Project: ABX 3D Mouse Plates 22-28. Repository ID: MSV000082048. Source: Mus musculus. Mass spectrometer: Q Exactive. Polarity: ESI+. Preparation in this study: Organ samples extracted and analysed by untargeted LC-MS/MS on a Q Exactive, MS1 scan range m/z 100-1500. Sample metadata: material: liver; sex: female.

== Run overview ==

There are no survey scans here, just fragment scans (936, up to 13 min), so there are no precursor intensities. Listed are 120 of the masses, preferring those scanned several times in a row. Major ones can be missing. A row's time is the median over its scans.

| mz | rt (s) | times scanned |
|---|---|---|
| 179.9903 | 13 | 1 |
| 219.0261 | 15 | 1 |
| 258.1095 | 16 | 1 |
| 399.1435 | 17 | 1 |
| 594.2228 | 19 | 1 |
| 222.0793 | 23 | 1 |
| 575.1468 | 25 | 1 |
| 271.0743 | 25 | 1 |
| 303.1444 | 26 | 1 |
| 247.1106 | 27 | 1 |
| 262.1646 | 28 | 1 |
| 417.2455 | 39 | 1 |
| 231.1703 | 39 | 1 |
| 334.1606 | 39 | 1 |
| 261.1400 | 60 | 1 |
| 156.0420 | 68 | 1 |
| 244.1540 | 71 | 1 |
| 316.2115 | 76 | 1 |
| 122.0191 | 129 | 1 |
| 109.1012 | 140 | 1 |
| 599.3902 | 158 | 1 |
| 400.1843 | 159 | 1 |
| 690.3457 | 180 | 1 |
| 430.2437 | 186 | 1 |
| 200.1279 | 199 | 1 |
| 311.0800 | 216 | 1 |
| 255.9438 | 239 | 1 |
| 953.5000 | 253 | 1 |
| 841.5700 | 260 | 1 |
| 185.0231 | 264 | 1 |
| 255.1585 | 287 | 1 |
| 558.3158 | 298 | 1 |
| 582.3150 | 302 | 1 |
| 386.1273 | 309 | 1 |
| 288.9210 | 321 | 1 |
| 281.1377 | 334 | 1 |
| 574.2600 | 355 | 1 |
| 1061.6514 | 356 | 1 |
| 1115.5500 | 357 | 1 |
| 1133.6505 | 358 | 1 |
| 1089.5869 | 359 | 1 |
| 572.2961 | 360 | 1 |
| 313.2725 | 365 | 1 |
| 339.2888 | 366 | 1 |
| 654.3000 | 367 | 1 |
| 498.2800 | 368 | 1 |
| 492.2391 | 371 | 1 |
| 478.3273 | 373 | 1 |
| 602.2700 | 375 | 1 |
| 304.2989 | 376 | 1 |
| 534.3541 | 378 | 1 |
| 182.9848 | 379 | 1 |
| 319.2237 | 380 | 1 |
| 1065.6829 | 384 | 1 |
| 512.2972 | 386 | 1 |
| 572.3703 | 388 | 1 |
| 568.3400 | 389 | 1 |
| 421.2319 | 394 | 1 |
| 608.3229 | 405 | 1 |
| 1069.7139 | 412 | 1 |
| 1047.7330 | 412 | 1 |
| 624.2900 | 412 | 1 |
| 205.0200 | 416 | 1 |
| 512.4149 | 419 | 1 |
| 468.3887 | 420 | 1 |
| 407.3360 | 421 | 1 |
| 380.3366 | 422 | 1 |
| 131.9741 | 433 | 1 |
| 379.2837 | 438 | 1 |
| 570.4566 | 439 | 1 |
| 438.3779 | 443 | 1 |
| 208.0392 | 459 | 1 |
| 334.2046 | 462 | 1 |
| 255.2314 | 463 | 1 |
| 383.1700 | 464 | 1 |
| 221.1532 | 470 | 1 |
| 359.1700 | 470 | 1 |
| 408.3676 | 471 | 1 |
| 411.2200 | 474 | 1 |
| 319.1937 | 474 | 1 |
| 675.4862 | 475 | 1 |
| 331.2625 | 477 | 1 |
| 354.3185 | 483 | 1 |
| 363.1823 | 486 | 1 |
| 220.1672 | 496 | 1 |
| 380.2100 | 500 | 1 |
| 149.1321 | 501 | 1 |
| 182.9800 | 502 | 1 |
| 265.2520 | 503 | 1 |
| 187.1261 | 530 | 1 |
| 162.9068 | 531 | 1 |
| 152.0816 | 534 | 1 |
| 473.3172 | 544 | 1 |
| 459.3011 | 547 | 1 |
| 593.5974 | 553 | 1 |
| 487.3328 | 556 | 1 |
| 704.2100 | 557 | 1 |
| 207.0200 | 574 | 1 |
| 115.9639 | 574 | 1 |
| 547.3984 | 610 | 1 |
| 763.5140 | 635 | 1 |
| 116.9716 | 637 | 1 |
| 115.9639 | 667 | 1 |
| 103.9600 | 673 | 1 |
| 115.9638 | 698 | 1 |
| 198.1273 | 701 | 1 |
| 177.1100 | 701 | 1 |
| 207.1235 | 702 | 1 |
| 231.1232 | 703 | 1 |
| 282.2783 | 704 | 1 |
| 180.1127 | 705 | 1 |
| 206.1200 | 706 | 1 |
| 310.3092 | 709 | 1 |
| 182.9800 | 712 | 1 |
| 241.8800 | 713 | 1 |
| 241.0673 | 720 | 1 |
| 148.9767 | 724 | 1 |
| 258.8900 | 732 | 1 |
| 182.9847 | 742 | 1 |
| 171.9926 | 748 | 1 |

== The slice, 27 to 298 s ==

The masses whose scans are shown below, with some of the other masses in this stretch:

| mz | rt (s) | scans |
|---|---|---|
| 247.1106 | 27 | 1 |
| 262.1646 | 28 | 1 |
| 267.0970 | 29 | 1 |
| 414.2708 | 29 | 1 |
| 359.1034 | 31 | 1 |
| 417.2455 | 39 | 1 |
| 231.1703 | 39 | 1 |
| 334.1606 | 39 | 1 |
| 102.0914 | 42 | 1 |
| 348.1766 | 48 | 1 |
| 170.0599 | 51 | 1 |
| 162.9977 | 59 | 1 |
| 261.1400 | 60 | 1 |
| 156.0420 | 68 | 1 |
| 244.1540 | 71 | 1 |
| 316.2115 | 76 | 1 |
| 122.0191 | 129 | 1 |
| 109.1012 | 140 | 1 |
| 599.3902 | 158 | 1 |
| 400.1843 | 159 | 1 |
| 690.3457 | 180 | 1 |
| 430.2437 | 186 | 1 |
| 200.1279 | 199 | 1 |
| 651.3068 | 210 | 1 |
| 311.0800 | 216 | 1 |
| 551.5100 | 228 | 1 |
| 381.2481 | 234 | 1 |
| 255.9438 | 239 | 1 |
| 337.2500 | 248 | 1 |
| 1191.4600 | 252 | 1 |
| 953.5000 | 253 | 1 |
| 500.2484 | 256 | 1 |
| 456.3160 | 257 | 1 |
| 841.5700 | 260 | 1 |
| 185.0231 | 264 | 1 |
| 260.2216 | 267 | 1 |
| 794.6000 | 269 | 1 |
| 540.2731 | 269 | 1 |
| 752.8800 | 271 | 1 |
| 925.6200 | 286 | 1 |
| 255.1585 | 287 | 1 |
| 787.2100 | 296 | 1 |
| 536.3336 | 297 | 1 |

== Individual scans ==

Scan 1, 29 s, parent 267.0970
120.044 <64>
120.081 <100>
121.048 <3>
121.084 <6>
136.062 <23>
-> [M+H]+ of C12H14N2O5: Aminobenzoyl-glutamate, Nc1ccc(C(=O)NC(CCC(=O)O)C(=O)O)cc1. Confidence 0.95.
Peak assignments:
120.044 C7H6NO+ (*C(=O)c1ccc(N)cc1)
120.081 C8H10N+
Possible structures for C12H14N2O5 [M+H]+ (probability):
Aminobenzoyl-glutamate, Nc1ccc(C(=O)NC(CCC(=O)O)C(=O)O)cc1 95%
not listed 5%

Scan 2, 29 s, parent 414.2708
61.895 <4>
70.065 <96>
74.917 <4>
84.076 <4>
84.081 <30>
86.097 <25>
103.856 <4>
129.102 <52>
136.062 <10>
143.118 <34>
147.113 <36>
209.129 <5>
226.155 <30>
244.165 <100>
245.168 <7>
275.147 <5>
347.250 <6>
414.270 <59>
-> Ion C19H36N5O5+, likely [M+H]+ of C19H35N5O5; structure open. Confidence 0.96. Class: Polypeptides.
Peak assignments:
70.065 C4H8N+
84.081 C5H10N+
86.097 C5H12N+
129.102 C6H13N2O+
136.062 C5H6N5+
143.118 C7H15N2O+
147.113 C6H15N2O2+
209.129 C11H17N2O2+
226.155 C11H20N3O2+
244.165 C11H22N3O3+
414.270 precursor

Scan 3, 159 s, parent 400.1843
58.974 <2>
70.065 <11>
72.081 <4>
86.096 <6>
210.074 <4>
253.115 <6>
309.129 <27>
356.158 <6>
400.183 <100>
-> Ion C19H27N3NaO5+, likely [M+Na]+ of C19H27N3O5; structure open. This ion alone may not settle the call. Confidence 0.93.
Peak assignments:
70.065 C4H8N+
72.081 C4H10N+
86.096 C5H12N+
210.074 C8H13NNaO4+
253.115 C10H18N2NaO4+
309.129 C12H20N3NaO5+•
356.158 C17H23N3NaO4+ (loss of C2H4O)
400.183 precursor

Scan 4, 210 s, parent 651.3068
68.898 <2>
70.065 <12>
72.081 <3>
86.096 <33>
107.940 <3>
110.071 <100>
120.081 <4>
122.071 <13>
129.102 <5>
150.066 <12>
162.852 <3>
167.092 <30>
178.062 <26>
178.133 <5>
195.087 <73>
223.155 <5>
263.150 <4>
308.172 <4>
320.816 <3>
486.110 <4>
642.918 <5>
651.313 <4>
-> Small ions: 122.071 C6H8N3+, 110.071 C5H8N3+, 86.096 C5H12N+, 70.065 C4H8N+. Often a marker: 110.071 (histidine immonium), 86.096 (leucine or isoleucine immonium); isomers are possible. Formula: undetermined. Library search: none.

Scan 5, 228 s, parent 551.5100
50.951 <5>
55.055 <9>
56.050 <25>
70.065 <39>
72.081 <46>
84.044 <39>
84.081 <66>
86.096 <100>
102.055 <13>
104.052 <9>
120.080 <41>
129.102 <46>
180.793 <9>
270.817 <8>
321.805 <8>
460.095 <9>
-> Small ions: 129.102 C6H13N2O+, 120.080 C8H10N+, 102.055 C4H8NO2+, 86.096 C5H12N+, 84.081 C5H10N+, 84.044 C4H6NO+, 72.081 C4H10N+, 70.065 C4H8N+, 56.050 C3H6N+, 55.055 C4H7+. Often a marker: 120.080 (phenylalanine immonium), 86.096 (leucine or isoleucine immonium), 84.081 (lysine or pipecolate immonium); isomers are possible. Formula: undetermined. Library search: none.

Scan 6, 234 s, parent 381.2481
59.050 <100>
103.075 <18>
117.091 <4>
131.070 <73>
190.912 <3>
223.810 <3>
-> Ion C18H37O8+, likely [M+H]+ of C18H36O8; structure open. Confidence 0.96. Class: Organooxygen compounds.
Peak assignments:
59.050 C3H7O+
103.075 C5H11O2+
131.070 C6H11O3+
Possible structures for C18H36O8 [M+H]+ (probability):
CC(O)COC(C)COC(C)COC(C)COC(C)COC(C)C(=O)O (in silico) 18%
CC(O)COC(C)COC(C)COC(C)C(=O)OC(C)COC(C)CO 5%
CC(O)COC(C)COC(C)COC(C)COC(C)COCCC(=O)O 3%
not listed 74%

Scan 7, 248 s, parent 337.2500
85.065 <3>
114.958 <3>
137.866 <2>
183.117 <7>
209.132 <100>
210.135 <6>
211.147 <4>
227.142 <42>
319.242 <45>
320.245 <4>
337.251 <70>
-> Best ion formula, uncertain: C24H33O+. Confidence 0.84.
Peak assignments:
183.117 C14H15+
209.132 C16H17+
211.147 C16H19+
227.142 C16H19O+
319.242 C24H31+ (loss of H2O)
337.251 precursor

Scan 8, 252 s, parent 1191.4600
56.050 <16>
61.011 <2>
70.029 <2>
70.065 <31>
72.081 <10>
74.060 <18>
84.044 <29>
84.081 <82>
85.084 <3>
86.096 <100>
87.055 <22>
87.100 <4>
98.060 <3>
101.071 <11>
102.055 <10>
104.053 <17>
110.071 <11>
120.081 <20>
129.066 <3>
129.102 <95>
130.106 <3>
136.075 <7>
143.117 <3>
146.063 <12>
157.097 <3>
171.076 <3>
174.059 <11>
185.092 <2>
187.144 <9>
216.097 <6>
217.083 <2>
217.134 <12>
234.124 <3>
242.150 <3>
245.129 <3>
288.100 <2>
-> Small ions: 129.102 C6H13N2O+, 120.081 C8H10N+, 110.071 C5H8N3+, 102.055 C4H8NO2+, 101.071 C4H9N2O+, 87.055 C3H7N2O+, 86.096 C5H12N+, 84.081 C5H10N+, 84.044 C4H6NO+, 74.060 C3H8NO+, 72.081 C4H10N+, 70.065 C4H8N+, 56.050 C3H6N+. Often a marker: 120.081 (phenylalanine immonium), 86.096 (leucine or isoleucine immonium), 84.081 (lysine or pipecolate immonium); isomers are possible. Formula: undetermined. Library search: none.

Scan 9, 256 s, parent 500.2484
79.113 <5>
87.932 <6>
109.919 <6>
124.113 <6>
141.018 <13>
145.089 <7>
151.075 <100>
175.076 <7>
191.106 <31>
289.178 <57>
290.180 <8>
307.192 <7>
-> Ion C24H38NO10+, likely [M+NH4]+ of C24H34O10; structure open. Confidence 0.95.
Peak assignments:
141.018 C6H5O4+
151.075 C9H11O2+
175.076 C11H11O2+
191.106 C12H15O2+

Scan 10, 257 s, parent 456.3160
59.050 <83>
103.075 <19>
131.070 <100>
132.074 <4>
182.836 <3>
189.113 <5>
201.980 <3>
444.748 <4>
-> Ion C21H46NO9+, likely [M+NH4]+ of C21H42O9; structure open. Confidence 0.99. Class: Organooxygen compounds.
Peak assignments:
59.050 C3H7O+
103.075 C5H11O2+
131.070 C6H11O3+
Possible structures for C21H42O9 [M+NH4]+ (probability):
CC(O)COC(C)COC(C)COC(C)COC(C)COC(C)COC(C)C(=O)O (in silico) 15%
CC(O)COC(C)COC(C)COC(C)COC(C)COC(C)COCCC(=O)O 5%
not listed 80%

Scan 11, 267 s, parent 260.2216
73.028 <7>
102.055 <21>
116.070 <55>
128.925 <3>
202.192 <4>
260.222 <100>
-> The ion is C14H30NO3+. Confidence 0.96.
Peak assignments:
73.028 C3H5O2+
102.055 C4H8NO2+
116.070 C5H10NO2+
260.222 precursor

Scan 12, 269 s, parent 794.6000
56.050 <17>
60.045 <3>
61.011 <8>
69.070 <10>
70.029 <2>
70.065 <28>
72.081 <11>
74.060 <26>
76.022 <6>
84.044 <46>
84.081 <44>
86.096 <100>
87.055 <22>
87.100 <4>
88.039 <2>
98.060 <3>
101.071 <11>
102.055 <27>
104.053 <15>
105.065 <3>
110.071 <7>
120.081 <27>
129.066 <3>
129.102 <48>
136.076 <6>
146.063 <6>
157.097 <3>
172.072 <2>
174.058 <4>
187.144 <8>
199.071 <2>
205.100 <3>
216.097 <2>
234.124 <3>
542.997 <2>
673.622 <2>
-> Small ions: 136.076 C8H10NO+, 129.102 C6H13N2O+, 120.081 C8H10N+, 110.071 C5H8N3+, 102.055 C4H8NO2+, 101.071 C4H9N2O+, 87.055 C3H7N2O+, 86.096 C5H12N+, 84.081 C5H10N+, 84.044 C4H6NO+, 74.060 C3H8NO+, 72.081 C4H10N+, 70.065 C4H8N+, 69.070 C5H9+, 56.050 C3H6N+. Often a marker: 120.081 (phenylalanine immonium), 86.096 (leucine or isoleucine immonium), 84.081 (lysine or pipecolate immonium); isomers are possible. Formula: undetermined. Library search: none.

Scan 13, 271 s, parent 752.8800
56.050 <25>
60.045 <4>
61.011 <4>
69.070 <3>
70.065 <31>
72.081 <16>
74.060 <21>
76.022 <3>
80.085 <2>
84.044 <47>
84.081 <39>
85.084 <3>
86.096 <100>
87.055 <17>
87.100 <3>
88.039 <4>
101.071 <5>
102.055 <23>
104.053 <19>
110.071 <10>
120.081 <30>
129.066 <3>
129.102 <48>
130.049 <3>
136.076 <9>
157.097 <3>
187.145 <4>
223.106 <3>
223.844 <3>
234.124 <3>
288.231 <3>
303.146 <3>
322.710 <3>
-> Small ions: 136.076 C8H10NO+, 129.102 C6H13N2O+, 120.081 C8H10N+, 110.071 C5H8N3+, 102.055 C4H8NO2+, 101.071 C4H9N2O+, 87.055 C3H7N2O+, 86.096 C5H12N+, 84.081 C5H10N+, 84.044 C4H6NO+, 74.060 C3H8NO+, 72.081 C4H10N+, 70.065 C4H8N+, 56.050 C3H6N+. Often a marker: 120.081 (phenylalanine immonium), 86.096 (leucine or isoleucine immonium), 84.081 (lysine or pipecolate immonium); isomers are possible. Formula: undetermined. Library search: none.

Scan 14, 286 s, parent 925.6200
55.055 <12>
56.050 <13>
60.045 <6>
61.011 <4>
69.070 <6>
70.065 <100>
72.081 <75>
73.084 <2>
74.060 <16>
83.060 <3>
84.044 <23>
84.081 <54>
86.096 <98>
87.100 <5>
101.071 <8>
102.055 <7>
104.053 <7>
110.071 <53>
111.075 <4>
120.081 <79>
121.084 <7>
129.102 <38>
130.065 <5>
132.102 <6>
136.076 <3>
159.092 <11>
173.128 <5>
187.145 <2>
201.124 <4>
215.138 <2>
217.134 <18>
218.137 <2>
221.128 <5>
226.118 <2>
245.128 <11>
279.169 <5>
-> Small ions: 173.128 C8H17N2O2+, 159.092 C10H11N2+, 132.102 C6H14NO2+, 129.102 C6H13N2O+, 120.081 C8H10N+, 110.071 C5H8N3+, 102.055 C4H8NO2+, 101.071 C4H9N2O+, 86.096 C5H12N+, 84.081 C5H10N+, 84.044 C4H6NO+, 74.060 C3H8NO+, 72.081 C4H10N+, 70.065 C4H8N+, 69.070 C5H9+, 60.045 C2H6NO+, 56.050 C3H6N+, 55.055 C4H7+. Often a marker: 120.081 (phenylalanine immonium), 110.071 (histidine immonium), 86.096 (leucine or isoleucine immonium); isomers are possible. Formula: undetermined. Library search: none.

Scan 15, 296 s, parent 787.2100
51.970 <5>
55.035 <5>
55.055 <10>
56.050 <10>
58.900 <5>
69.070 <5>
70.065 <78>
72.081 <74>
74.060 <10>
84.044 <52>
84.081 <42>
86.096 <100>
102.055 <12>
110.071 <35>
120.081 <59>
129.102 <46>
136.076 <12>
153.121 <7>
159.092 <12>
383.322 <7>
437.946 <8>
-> Small ions: 159.092 C10H11N2+, 136.076 C8H10NO+, 129.102 C6H13N2O+, 120.081 C8H10N+, 110.071 C5H8N3+, 102.055 C4H8NO2+, 86.096 C5H12N+, 84.081 C5H10N+, 84.044 C4H6NO+, 74.060 C3H8NO+, 72.081 C4H10N+, 70.065 C4H8N+, 69.070 C5H9+, 56.050 C3H6N+, 55.055 C4H7+. Often a marker: 120.081 (phenylalanine immonium), 110.071 (histidine immonium), 86.096 (leucine or isoleucine immonium); isomers are possible. Formula: undetermined. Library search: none.

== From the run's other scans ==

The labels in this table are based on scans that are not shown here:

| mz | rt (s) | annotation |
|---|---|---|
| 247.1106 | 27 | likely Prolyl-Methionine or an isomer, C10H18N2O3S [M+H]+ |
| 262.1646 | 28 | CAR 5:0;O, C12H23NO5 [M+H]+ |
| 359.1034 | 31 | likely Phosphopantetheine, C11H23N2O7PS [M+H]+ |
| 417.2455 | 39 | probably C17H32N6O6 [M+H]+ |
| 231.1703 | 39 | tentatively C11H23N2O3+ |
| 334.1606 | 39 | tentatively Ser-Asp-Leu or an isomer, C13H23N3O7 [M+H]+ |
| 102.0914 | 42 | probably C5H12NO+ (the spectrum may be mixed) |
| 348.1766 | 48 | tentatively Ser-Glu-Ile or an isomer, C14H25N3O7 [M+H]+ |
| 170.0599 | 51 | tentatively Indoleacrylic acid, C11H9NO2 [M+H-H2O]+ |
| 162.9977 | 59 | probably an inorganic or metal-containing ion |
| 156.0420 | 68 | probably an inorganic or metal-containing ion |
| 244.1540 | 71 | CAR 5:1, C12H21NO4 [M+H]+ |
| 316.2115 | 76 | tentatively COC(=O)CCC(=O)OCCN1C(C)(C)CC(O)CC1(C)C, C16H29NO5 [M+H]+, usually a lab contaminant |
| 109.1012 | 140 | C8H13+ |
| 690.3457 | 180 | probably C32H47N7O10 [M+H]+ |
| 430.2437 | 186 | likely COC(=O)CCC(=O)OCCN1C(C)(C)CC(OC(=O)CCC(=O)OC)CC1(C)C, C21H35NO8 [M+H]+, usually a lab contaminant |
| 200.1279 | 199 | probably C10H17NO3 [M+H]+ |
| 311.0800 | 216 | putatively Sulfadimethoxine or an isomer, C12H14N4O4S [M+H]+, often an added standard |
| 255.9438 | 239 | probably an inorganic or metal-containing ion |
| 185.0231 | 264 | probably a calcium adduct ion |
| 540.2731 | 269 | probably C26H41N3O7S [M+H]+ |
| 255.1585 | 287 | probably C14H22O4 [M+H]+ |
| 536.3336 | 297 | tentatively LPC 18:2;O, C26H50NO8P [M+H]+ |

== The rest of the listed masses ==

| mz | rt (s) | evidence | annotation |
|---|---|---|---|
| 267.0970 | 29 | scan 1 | Aminobenzoyl-glutamate, C12H14N2O5 [M+H]+ |
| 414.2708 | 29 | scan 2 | probably C19H35N5O5 [M+H]+ |
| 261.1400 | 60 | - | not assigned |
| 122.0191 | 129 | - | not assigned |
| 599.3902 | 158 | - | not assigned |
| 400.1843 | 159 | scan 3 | probably C19H27N3O5 [M+Na]+ |
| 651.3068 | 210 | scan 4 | not assigned |
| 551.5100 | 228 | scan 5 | not assigned |
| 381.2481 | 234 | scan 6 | probably C18H36O8 [M+H]+ |
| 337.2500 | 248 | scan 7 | tentatively C24H33O+ |
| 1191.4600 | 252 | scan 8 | not assigned |
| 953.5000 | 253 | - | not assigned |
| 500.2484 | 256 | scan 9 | probably C24H34O10 [M+NH4]+ |
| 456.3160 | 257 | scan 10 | probably C21H42O9 [M+NH4]+ |
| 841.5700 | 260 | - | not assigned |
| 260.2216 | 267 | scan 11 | C14H30NO3+ |
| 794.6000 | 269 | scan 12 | not assigned |
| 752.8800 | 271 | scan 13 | not assigned |
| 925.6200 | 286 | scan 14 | not assigned |
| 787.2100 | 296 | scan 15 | not assigned |